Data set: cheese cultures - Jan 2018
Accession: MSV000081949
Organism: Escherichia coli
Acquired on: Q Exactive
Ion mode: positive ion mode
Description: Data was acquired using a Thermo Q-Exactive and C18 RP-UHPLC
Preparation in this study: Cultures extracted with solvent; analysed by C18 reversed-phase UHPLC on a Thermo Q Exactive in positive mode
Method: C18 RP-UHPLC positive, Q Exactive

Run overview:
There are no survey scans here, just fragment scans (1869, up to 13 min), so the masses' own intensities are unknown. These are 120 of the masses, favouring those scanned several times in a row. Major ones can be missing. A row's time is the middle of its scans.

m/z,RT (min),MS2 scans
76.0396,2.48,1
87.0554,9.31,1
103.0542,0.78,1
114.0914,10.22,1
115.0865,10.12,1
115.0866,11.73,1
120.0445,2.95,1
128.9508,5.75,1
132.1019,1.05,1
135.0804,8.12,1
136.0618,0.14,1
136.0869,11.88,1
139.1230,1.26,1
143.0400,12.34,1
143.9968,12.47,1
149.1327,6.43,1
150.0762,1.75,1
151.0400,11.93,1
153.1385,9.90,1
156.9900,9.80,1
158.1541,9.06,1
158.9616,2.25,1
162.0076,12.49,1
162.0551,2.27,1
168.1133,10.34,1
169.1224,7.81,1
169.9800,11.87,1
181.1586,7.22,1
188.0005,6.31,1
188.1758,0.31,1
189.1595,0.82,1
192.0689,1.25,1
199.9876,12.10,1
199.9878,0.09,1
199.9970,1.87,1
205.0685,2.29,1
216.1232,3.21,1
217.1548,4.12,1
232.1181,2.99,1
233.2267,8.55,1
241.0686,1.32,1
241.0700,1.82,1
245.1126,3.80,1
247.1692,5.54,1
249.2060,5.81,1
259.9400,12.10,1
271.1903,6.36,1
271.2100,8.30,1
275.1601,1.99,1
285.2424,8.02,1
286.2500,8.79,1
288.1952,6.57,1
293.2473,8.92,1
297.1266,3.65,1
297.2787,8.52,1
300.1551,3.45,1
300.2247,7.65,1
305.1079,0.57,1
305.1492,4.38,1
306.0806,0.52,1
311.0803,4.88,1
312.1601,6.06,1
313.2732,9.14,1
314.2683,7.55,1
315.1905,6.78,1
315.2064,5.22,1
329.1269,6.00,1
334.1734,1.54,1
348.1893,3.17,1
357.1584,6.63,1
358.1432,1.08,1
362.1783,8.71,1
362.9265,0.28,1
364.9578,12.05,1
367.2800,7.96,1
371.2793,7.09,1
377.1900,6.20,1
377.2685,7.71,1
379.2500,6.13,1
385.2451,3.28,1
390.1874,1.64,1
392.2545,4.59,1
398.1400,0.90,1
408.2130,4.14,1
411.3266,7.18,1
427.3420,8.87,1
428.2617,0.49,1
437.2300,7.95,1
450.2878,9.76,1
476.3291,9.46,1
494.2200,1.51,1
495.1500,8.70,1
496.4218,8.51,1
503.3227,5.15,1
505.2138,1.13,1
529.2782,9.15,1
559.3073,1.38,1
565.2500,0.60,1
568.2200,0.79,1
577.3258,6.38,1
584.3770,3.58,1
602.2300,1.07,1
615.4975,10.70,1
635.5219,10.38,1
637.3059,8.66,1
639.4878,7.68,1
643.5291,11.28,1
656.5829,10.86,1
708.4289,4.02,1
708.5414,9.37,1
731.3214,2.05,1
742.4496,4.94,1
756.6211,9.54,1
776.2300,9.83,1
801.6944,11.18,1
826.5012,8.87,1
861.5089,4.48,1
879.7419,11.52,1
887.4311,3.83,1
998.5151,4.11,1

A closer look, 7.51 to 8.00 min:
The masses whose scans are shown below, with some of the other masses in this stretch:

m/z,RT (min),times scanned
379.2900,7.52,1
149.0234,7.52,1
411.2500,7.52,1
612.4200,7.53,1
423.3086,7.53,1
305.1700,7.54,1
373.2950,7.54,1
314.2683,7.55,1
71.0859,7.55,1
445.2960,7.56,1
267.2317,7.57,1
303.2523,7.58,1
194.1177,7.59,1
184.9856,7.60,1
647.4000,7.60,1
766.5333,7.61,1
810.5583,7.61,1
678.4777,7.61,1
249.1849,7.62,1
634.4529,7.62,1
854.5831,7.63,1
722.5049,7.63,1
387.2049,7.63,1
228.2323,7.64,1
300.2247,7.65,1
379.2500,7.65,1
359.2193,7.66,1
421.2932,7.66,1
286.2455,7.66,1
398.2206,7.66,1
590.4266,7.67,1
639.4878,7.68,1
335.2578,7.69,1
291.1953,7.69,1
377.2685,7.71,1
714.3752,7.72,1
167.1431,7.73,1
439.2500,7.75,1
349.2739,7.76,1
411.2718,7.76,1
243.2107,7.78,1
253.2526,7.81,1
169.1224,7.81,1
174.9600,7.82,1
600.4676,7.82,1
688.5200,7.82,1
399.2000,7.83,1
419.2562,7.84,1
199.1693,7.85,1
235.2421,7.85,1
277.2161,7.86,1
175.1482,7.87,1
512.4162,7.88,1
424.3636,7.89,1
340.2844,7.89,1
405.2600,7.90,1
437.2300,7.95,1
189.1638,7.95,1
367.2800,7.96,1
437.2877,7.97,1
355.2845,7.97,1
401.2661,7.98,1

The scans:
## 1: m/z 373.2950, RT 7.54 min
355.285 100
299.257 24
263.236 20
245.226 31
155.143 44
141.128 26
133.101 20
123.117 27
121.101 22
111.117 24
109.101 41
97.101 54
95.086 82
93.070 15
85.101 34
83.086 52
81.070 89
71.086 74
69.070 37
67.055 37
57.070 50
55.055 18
Lipid MG 18:1;O (C21H40O5, [M+H]+); chains and positions are not fixed. Confidence 0.91.
Peak formulas, by exact mass: 55.055: C4H7+; 57.070: C4H9+; 67.055: C5H7+; 69.070: C5H9+; 71.086: C5H11+; 81.070: C6H9+; 83.086: C6H11+; 85.101: C6H13+; 93.070: C7H9+; 95.086: C7H11+; 97.101: C7H13+; 109.101: C8H13+; 111.117: C8H15+; 121.101: C9H13+; 123.117: C9H15+; 133.101: C10H13+; 141.128: C9H17O+; 155.143: C10H19O+; 245.226: C18H29+; 263.236: C18H31O+; 299.257: C18H35O3+ (C3H6O2 lost); 355.285: C21H39O4+ (H2O lost)

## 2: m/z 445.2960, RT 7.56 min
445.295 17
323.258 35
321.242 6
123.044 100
Formula C27H40O5 ([M+H]+), rings plus double bonds: 8. No structure assigned.
Peak formulas, by exact mass: 123.044: C7H7O2+; 321.242: C20H33O3+; 323.258: C20H35O3+; 445.295: C27H41O5+ precursor

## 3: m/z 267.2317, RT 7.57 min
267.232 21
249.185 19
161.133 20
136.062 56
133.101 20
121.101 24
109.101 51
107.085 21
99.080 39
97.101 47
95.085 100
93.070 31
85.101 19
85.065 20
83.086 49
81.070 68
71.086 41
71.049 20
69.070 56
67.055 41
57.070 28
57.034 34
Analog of FA 18:1; mass difference -16.0313, -CH4. Formula C17H30O2, [M+H]+. The formula is firmer than the structure.
Peak formulas, by exact mass: 57.034: C3H5O+; 57.070: C4H9+; 67.055: C5H7+; 69.070: C5H9+; 71.049: C4H7O+; 71.086: C5H11+; 81.070: C6H9+; 83.086: C6H11+; 85.065: C5H9O+; 85.101: C6H13+; 93.070: C7H9+; 95.085: C7H11+; 97.101: C7H13+; 99.080: C6H11O+; 107.085: C8H11+; 109.101: C8H13+; 121.101: C9H13+; 133.101: C10H13+; 267.232: C17H31O2+ precursor

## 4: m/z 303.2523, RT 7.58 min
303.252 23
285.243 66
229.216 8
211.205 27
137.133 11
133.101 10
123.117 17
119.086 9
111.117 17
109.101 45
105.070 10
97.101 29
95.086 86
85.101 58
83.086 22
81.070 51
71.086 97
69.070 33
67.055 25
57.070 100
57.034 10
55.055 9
C17H35O4+; most likely C17H34O4 as [M+H]+. No structure assigned. Confidence 1.00.
Peak formulas, by exact mass: 55.055: C4H7+; 57.034: C3H5O+; 57.070: C4H9+; 67.055: C5H7+; 69.070: C5H9+; 71.086: C5H11+; 81.070: C6H9+; 83.086: C6H11+; 85.101: C6H13+; 95.086: C7H11+; 97.101: C7H13+; 105.070: C8H9+; 109.101: C8H13+; 111.117: C8H15+; 119.086: C9H11+; 123.117: C9H15+; 133.101: C10H13+; 137.133: C10H17+; 211.205: C14H27O+ (C3H8O3 lost); 229.216: C14H29O2+ (C3H6O2 lost); 285.243: C17H33O3+ (H2O lost); 303.252: C17H35O4+ precursor

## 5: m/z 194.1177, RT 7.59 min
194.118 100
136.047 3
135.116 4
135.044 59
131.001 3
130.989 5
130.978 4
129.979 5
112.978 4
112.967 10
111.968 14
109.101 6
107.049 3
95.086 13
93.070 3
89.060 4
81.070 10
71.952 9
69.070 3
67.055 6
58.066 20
C11H16NO2+; most likely C11H15NO2 as [M+H]+. No structure assigned. Confidence 0.81.
Peak formulas, by exact mass: 58.066: C3H8N+; 67.055: C5H7+; 69.070: C5H9+; 81.070: C6H9+; 93.070: C7H9+; 95.086: C7H11+ (C4H5NO2 lost); 107.049: C7H7O+ (C4H9NO lost); 109.101: C8H13+ (C3H3NO2 lost); 135.044: C8H7O2+ (C3H9N lost); 135.116: C10H15+ (CHNO2 lost); 194.118: C11H16NO2+ precursor

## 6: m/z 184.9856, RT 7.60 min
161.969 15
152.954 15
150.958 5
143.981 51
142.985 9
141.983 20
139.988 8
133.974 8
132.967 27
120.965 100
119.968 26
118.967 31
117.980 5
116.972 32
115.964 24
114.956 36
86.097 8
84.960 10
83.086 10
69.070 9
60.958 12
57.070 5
Reads as inorganic or metal-containing ion. Confidence 0.80.

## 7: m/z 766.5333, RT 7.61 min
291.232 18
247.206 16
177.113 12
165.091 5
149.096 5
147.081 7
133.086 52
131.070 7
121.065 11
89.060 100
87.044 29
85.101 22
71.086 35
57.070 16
Tentatively CCCCCCCCCc1ccc(OCCOCCOCCOCCOCCOCCOCCOCCOCCOCCOCCOCCO)cc1 or a related isomer (C39H72O13, [M+NH4]+). Confidence 0.53.
Peak formulas, by exact mass: 57.070: C4H9+; 71.086: C5H11+; 85.101: C6H13+; 87.044: C4H7O2+; 89.060: C4H9O2+; 121.065: C8H9O+; 131.070: C6H11O3+; 133.086: C6H13O3+; 147.081: C10H11O+; 149.096: C10H13O+; 165.091: C10H13O2+; 177.113: C8H17O4+; 247.206: C17H27O+; 291.232: C19H31O2+
Chance of each structure for C39H72O13 [M+NH4]+: 0.34 CCCCCCCCCc1ccc(OCCOCCOCCOCCOCCOCCOCCOCCOCCOCCOCCOCCO)cc1; 0.10 CCCCCCC(C)(C)c1ccc(OCCOCCOCCOCCOCCOCCOCCOCCOCCOCCOCCOCCO)cc1; 0.06 CCC(C)CCC(CC)c1ccc(OCCOCCOCCOCCOCCOCCOCCOCCOCCOCCOCCOCCO)cc1; 0.03 CCCCC(CCCC)c1ccc(OCCOCCOCCOCCOCCOCCOCCOCCOCCOCCOCCOCCO)cc1; 0.47 other

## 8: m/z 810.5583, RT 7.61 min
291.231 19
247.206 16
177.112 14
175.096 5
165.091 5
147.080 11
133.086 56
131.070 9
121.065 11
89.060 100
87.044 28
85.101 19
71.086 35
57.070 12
Tentatively CCCCCCCCCc1ccc(OCCOCCOCCOCCOCCOCCOCCOCCOCCOCCOCCOCCOCCO)cc1 or a related isomer (C41H76O14, [M+NH4]+). Confidence 0.52.
Peak formulas, by exact mass: 57.070: C4H9+; 71.086: C5H11+; 85.101: C6H13+; 87.044: C4H7O2+; 89.060: C4H9O2+; 121.065: C8H9O+; 131.070: C6H11O3+; 133.086: C6H13O3+; 147.080: C10H11O+; 165.091: C10H13O2+; 175.096: C8H15O4+; 177.112: C8H17O4+; 247.206: C17H27O+; 291.231: C19H31O2+
Chance of each structure for C41H76O14 [M+NH4]+: 0.23 CCCCCCCCCc1ccc(OCCOCCOCCOCCOCCOCCOCCOCCOCCOCCOCCOCCOCCO)cc1; 0.05 CCCCCCC(C)(C)c1ccc(OCCOCCOCCOCCOCCOCCOCCOCCOCCOCCOCCOCCOCCO)cc1; 0.05 CCC(C)CCC(CC)c1ccc(OCCOCCOCCOCCOCCOCCOCCOCCOCCOCCOCCOCCOCCO)cc1; 0.03 CCCCCC(C)(CC)c1ccc(OCCOCCOCCOCCOCCOCCOCCOCCOCCOCCOCCOCCOCCO)cc1; 0.64 other

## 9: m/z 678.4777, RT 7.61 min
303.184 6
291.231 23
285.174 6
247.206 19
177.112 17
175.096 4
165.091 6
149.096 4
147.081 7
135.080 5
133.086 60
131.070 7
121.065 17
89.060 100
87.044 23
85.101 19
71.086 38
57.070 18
C35H68NO11+; most likely C35H64O11 as [M+NH4]+. No structure assigned. Confidence 0.98.
Peak formulas, by exact mass: 57.070: C4H9+; 71.086: C5H11+; 85.101: C6H13+; 87.044: C4H7O2+; 89.060: C4H9O2+; 121.065: C8H9O+; 131.070: C6H11O3+; 133.086: C6H13O3+; 135.080: C9H11O+; 147.081: C10H11O+; 149.096: C10H13O+; 165.091: C10H13O2+; 175.096: C8H15O4+; 177.112: C8H17O4+; 247.206: C17H27O+; 291.231: C19H31O2+
Chance of each structure for C35H64O11 [M+NH4]+: 0.29 CCCCCCCCCc1ccc(OCCOCCOCCOCCOCCOCCOCCOCCOCCOCCO)cc1; 0.14 CCCCCCC(C)(C)c1ccc(OCCOCCOCCOCCOCCOCCOCCOCCOCCOCCO)cc1; 0.06 CC(C)C(C)CC(C)(C)c1ccc(OCCOCCOCCOCCOCCOCCOCCOCCOCCOCCO)cc1; 0.03 CC(C)CCCCCCc1ccc(OCCOCCOCCOCCOCCOCCOCCOCCOCCOCCO)cc1; 0.48 other

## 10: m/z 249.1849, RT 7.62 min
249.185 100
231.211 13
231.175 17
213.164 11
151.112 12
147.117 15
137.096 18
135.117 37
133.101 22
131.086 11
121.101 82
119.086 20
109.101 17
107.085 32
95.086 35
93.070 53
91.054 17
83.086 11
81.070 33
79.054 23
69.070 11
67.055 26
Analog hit: FA 18:3;O | [M+H-H2O]+ | delta -28.0313 | -C2H4. Ion formula C16H25O2+. The scaffold is a hypothesis.
Peak formulas, by exact mass: 67.055: C5H7+; 69.070: C5H9+; 79.054: C6H7+; 81.070: C6H9+; 83.086: C6H11+; 91.054: C7H7+; 93.070: C7H9+; 95.086: C7H11+; 107.085: C8H11+; 109.101: C8H13+; 119.086: C9H11+; 121.101: C9H13+; 131.086: C10H11+; 133.101: C10H13+; 135.117: C10H15+; 137.096: C9H13O+; 147.117: C11H15+; 213.164: C16H21+ (2 H2O lost); 231.175: C16H23O+ (H2O lost); 249.185: C16H25O2+ precursor

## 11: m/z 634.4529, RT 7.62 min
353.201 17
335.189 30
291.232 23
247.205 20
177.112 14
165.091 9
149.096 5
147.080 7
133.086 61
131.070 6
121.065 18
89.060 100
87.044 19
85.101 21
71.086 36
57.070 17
Composition C33H64NO10+; not identified further. Confidence 1.00.
Peak formulas, by exact mass: 57.070: C4H9+; 71.086: C5H11+; 85.101: C6H13+; 87.044: C4H7O2+; 89.060: C4H9O2+; 121.065: C8H9O+; 131.070: C6H11O3+; 133.086: C6H13O3+; 147.080: C10H11O+; 149.096: C10H13O+; 165.091: C10H13O2+; 177.112: C8H17O4+; 247.205: C17H27O+; 291.232: C19H31O2+; 335.189: C22H25NO2+•

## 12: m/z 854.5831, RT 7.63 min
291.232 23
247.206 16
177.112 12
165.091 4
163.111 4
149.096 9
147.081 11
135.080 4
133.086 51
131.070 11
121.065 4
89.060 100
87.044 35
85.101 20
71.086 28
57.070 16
Tentatively CCCCCCCCCc1ccc(OCCOCCOCCOCCOCCOCCOCCOCCOCCOCCOCCOCCOCCOCCO)cc1 or a related isomer (C43H80O15, [M+NH4]+). Confidence 0.52.
Peak formulas, by exact mass: 57.070: C4H9+; 71.086: C5H11+; 85.101: C6H13+; 87.044: C4H7O2+; 89.060: C4H9O2+; 121.065: C8H9O+; 131.070: C6H11O3+; 133.086: C6H13O3+; 135.080: C9H11O+; 147.081: C10H11O+; 149.096: C10H13O+; 163.111: C11H15O+; 165.091: C10H13O2+; 177.112: C8H17O4+; 247.206: C17H27O+; 291.232: C19H31O2+
Chance of each structure for C43H80O15 [M+NH4]+: 0.33 CCCCCCCCCc1ccc(OCCOCCOCCOCCOCCOCCOCCOCCOCCOCCOCCOCCOCCOCCO)cc1; 0.06 CCC(C)CCC(CC)c1ccc(OCCOCCOCCOCCOCCOCCOCCOCCOCCOCCOCCOCCOCCOCCO)cc1; 0.04 CCCCCCC(C)(C)c1ccc(OCCOCCOCCOCCOCCOCCOCCOCCOCCOCCOCCOCCOCCOCCO)cc1; 0.57 other

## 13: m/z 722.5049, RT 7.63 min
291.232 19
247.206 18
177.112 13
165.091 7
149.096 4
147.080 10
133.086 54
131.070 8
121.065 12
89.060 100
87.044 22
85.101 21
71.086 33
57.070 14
Tentatively CCCCCCCCCc1ccc(OCCOCCOCCOCCOCCOCCOCCOCCOCCOCCOCCO)cc1 or a related isomer (C37H68O12, [M+NH4]+). Confidence 0.53.
Peak formulas, by exact mass: 57.070: C4H9+; 71.086: C5H11+; 85.101: C6H13+; 87.044: C4H7O2+; 89.060: C4H9O2+; 121.065: C8H9O+; 131.070: C6H11O3+; 133.086: C6H13O3+; 147.080: C10H11O+; 149.096: C10H13O+; 165.091: C10H13O2+; 177.112: C8H17O4+; 247.206: C17H27O+; 291.232: C19H31O2+
Chance of each structure for C37H68O12 [M+NH4]+: 0.37 CCCCCCCCCc1ccc(OCCOCCOCCOCCOCCOCCOCCOCCOCCOCCOCCO)cc1; 0.11 CCCCCCC(C)(C)c1ccc(OCCOCCOCCOCCOCCOCCOCCOCCOCCOCCOCCO)cc1; 0.06 CCC(C)CCC(CC)c1ccc(OCCOCCOCCOCCOCCOCCOCCOCCOCCOCCOCCO)cc1; 0.46 other

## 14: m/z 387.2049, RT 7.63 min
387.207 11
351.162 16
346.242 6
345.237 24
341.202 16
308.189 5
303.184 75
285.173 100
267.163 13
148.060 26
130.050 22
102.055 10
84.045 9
By mass alone: 130.050 C5H8NO3+, 102.055 C4H8NO2+, 84.045 C4H6NO+. No formula scored well. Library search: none.

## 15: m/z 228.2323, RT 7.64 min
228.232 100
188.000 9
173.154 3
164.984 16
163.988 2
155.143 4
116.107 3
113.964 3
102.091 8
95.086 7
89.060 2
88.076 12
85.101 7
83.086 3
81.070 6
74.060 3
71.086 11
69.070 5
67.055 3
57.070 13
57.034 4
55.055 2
Composition C14H30NO+; not identified further. Confidence 0.98.
Peak formulas, by exact mass: 55.055: C4H7+; 57.034: C3H5O+; 57.070: C4H9+; 67.055: C5H7+; 69.070: C5H9+; 71.086: C5H11+; 74.060: C3H8NO+; 81.070: C6H9+; 83.086: C6H11+; 85.101: C6H13+; 88.076: C4H10NO+; 95.086: C7H11+; 102.091: C5H12NO+; 116.107: C6H14NO+; 155.143: C10H19O+ (C4H11N lost); 228.232: C14H30NO+ precursor

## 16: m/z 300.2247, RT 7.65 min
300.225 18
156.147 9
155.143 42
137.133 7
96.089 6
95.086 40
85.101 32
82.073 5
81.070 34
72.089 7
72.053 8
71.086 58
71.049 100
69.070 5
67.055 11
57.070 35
By mass alone: 95.086 C7H11+, 85.101 C6H13+, 81.070 C6H9+, 71.086 C5H11+, 71.049 C4H7O+, 69.070 C5H9+, 67.055 C5H7+, 57.070 C4H9+. No formula scored well. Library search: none.

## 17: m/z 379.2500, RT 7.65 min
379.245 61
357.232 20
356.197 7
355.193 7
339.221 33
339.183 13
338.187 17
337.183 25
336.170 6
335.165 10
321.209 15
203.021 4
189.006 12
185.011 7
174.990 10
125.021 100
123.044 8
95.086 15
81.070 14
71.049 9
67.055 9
By mass alone: 95.086 C7H11+, 81.070 C6H9+, 71.049 C4H7O+, 67.055 C5H7+. No formula scored well. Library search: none.

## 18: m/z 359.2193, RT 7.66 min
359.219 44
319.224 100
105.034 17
Tentative composition C20H32NaO4+. This ion alone may not settle the call. Confidence 0.63.
Peak formulas, by exact mass: 105.034: C7H5O+; 359.219: C20H32NaO4+ precursor

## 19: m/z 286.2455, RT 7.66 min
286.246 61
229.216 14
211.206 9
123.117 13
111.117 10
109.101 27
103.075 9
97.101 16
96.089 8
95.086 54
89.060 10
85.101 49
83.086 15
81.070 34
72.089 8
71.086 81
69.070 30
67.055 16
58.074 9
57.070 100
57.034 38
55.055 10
Composition C17H33O3+; not identified further. What was isolated is the M+1 isotope of that ion. Confidence 0.91.

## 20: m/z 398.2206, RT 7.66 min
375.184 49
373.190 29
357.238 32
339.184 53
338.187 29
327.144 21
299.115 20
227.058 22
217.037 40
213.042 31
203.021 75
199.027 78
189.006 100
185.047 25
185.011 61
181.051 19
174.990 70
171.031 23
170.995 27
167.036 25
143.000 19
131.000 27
No formula scored well. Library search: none.

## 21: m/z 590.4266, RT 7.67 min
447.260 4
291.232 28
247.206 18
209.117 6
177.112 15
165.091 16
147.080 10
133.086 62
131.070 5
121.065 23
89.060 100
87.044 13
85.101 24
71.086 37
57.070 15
Tentatively CCCCCCCCCc1ccc(OCCOCCOCCOCCOCCOCCOCCOCCO)cc1 or a related isomer (C31H56O9, [M+NH4]+). Confidence 0.52.
Peak formulas, by exact mass: 57.070: C4H9+; 71.086: C5H11+; 85.101: C6H13+; 87.044: C4H7O2+; 121.065: C8H9O+; 131.070: C6H11O3+; 147.080: C10H11O+; 165.091: C10H13O2+; 209.117: C12H17O3+; 247.206: C17H27O+; 291.232: C19H31O2+; 447.260: C22H39O9+
Chance of each structure for C31H56O9 [M+NH4]+: 0.30 CCCCCCCCCc1ccc(OCCOCCOCCOCCOCCOCCOCCOCCO)cc1; 0.20 CCCCCCC(C)(C)c1ccc(OCCOCCOCCOCCOCCOCCOCCOCCO)cc1; 0.50 other

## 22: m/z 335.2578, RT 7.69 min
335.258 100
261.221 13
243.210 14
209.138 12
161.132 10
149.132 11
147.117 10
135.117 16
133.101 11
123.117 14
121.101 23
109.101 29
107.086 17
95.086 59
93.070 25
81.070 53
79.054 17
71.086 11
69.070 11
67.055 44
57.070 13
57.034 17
Composition C21H35O3+; not identified further. Confidence 1.00.
Peak formulas, by exact mass: 57.034: C3H5O+; 57.070: C4H9+; 67.055: C5H7+; 69.070: C5H9+; 71.086: C5H11+; 79.054: C6H7+; 81.070: C6H9+; 93.070: C7H9+; 95.086: C7H11+; 107.086: C8H11+; 109.101: C8H13+; 121.101: C9H13+; 123.117: C9H15+; 133.101: C10H13+; 135.117: C10H15+; 147.117: C11H15+; 149.132: C11H17+; 161.132: C12H17+; 243.210: C18H27+ (C3H8O3 lost); 261.221: C18H29O+ (C3H6O2 lost); 335.258: C21H35O3+ precursor

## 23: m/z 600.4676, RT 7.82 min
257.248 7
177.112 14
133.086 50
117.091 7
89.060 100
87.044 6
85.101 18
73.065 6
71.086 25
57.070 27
C30H62O10, seen as [M+NH4]+. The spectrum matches Polidocanol, CCCCCCCCCCCCOCCOCCOCCOCCOCCOCCOCCOCCOCCO (MSI level 2). Chain, branch and double-bond positions are not determined.
Peak formulas, by exact mass: 57.070: C4H9+; 71.086: C5H11+; 73.065: C4H9O+; 85.101: C6H13+; 89.060: C4H9O2+; 117.091: C6H13O2+; 133.086: C6H13O3+; 177.112: C8H17O4+; 257.248: C16H33O2+

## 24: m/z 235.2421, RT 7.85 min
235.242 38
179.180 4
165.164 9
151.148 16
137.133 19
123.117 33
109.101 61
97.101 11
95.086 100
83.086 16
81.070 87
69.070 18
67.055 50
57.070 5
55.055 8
Composition C17H31+; not identified further. Confidence 1.00.
Peak formulas, by exact mass: 55.055: C4H7+; 57.070: C4H9+; 67.055: C5H7+; 69.070: C5H9+; 81.070: C6H9+; 83.086: C6H11+; 95.086: C7H11+; 97.101: C7H13+; 109.101: C8H13+; 123.117: C9H15+; 137.133: C10H17+ (C7H14 lost); 151.148: C11H19+ (C6H12 lost); 165.164: C12H21+ (C5H10 lost); 179.180: C13H23+ (C4H8 lost); 235.242: C17H31+ precursor
Chance of each structure: 0.14 heptadeca-8,10-dien-7-ol, CCCCCCC=CC=CC(O)CCCCCC as [M+H-H2O]+; 0.14 heptadeca-9,11-dien-8-ol, CCCCCC=CC=CC(O)CCCCCCC as [M+H-H2O]+; 0.13 heptadeca-7,9-dien-6-ol, CCCCCCCC=CC=CC(O)CCCCC as [M+H-H2O]+; 0.08 3Z,6Z,9Z-Heptadecatriene, CCC=CCC=CCC=CCCCCCCC as [M+H]+; 0.51 other

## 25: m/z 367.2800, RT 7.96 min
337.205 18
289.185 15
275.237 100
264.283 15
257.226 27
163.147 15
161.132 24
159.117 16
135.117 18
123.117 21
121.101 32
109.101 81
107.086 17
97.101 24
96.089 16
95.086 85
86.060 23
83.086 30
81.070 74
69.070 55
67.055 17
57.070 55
By mass alone: 161.132 C12H17+, 159.117 C12H15+, 135.117 C10H15+, 123.117 C9H15+, 121.101 C9H13+, 109.101 C8H13+, 107.086 C8H11+, 97.101 C7H13+, 95.086 C7H11+, 86.060 C4H8NO+, 83.086 C6H11+, 81.070 C6H9+, 69.070 C5H9+, 67.055 C5H7+, 57.070 C4H9+. No formula scored well. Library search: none.

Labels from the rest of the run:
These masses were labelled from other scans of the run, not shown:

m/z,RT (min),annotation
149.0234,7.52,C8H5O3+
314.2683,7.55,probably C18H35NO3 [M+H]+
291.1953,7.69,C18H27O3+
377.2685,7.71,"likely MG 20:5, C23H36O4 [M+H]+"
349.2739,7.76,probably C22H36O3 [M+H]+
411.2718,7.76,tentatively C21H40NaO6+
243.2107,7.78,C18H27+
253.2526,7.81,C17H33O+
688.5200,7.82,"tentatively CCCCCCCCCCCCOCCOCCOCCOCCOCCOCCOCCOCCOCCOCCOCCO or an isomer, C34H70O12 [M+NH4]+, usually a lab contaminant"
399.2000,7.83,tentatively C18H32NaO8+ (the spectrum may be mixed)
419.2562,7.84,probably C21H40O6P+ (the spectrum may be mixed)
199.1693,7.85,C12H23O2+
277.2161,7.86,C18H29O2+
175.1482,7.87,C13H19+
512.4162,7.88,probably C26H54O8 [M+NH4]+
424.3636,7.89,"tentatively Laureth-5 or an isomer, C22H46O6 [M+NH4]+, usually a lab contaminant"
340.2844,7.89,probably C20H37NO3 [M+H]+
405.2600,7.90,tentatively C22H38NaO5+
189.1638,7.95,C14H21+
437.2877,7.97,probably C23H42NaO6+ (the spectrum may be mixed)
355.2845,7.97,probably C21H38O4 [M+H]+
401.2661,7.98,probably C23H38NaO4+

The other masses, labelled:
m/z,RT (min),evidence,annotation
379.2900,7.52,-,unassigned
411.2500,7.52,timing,probably [M+K]+ of the molecule that gives 373.2950 (MG 18:1;O)
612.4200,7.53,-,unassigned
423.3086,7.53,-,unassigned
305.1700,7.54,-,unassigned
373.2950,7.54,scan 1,"MG 18:1;O, C21H40O5 [M+H]+"
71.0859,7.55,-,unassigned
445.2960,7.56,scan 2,probably C27H40O5 [M+H]+
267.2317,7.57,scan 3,probably C17H30O2 [M+H]+
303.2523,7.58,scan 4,probably C17H34O4 [M+H]+
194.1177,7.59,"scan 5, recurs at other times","probably C11H15NO2 [M+H]+ (perhaps background, or a peak's tail)"
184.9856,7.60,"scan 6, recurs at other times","probably an inorganic or metal-containing ion (perhaps background, or a peak's tail)"
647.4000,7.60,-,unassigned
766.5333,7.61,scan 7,"tentatively CCCCCCCCCc1ccc(OCCOCCOCCOCCOCCOCCOCCOCCOCCOCCOCCOCCO)cc1 or an isomer, C39H72O13 [M+NH4]+, usually a lab contaminant"
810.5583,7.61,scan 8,"tentatively CCCCCCCCCc1ccc(OCCOCCOCCOCCOCCOCCOCCOCCOCCOCCOCCOCCOCCO)cc1 or an isomer, C41H76O14 [M+NH4]+, usually a lab contaminant"
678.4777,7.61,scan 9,"probably C35H64O11 [M+NH4]+, in a PEG-type series, so probably a contaminant"
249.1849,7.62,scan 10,C16H25O2+
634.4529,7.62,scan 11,"C33H64NO10+, in a PEG-type series, so probably a contaminant"
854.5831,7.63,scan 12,"tentatively CCCCCCCCCc1ccc(OCCOCCOCCOCCOCCOCCOCCOCCOCCOCCOCCOCCOCCOCCO)cc1 or an isomer, C43H80O15 [M+NH4]+, usually a lab contaminant"
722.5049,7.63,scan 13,"tentatively CCCCCCCCCc1ccc(OCCOCCOCCOCCOCCOCCOCCOCCOCCOCCOCCO)cc1 or an isomer, C37H68O12 [M+NH4]+, usually a lab contaminant"
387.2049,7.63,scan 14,unassigned
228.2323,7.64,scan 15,C14H30NO+
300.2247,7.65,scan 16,unassigned
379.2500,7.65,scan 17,unassigned
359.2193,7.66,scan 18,tentatively C20H32NaO4+
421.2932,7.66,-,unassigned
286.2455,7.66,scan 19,perhaps an isotope peak of C17H33O3+
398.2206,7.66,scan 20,unassigned
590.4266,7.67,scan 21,"tentatively CCCCCCCCCc1ccc(OCCOCCOCCOCCOCCOCCOCCOCCO)cc1 or an isomer, C31H56O9 [M+NH4]+, usually a lab contaminant"
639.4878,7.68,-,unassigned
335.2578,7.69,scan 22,C21H35O3+
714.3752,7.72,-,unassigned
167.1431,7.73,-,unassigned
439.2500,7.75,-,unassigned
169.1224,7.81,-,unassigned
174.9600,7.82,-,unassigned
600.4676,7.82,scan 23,"putatively Polidocanol or an isomer, C30H62O10 [M+NH4]+, usually a lab contaminant"
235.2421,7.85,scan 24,C17H31+
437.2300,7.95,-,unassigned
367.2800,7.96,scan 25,unassigned

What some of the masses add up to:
- At 7.54 min, 2 masses probably come from one molecule, MG 18:1;O (C21H40O5): 373.2950 [M+H]+ and 411.2500 [M+K]+.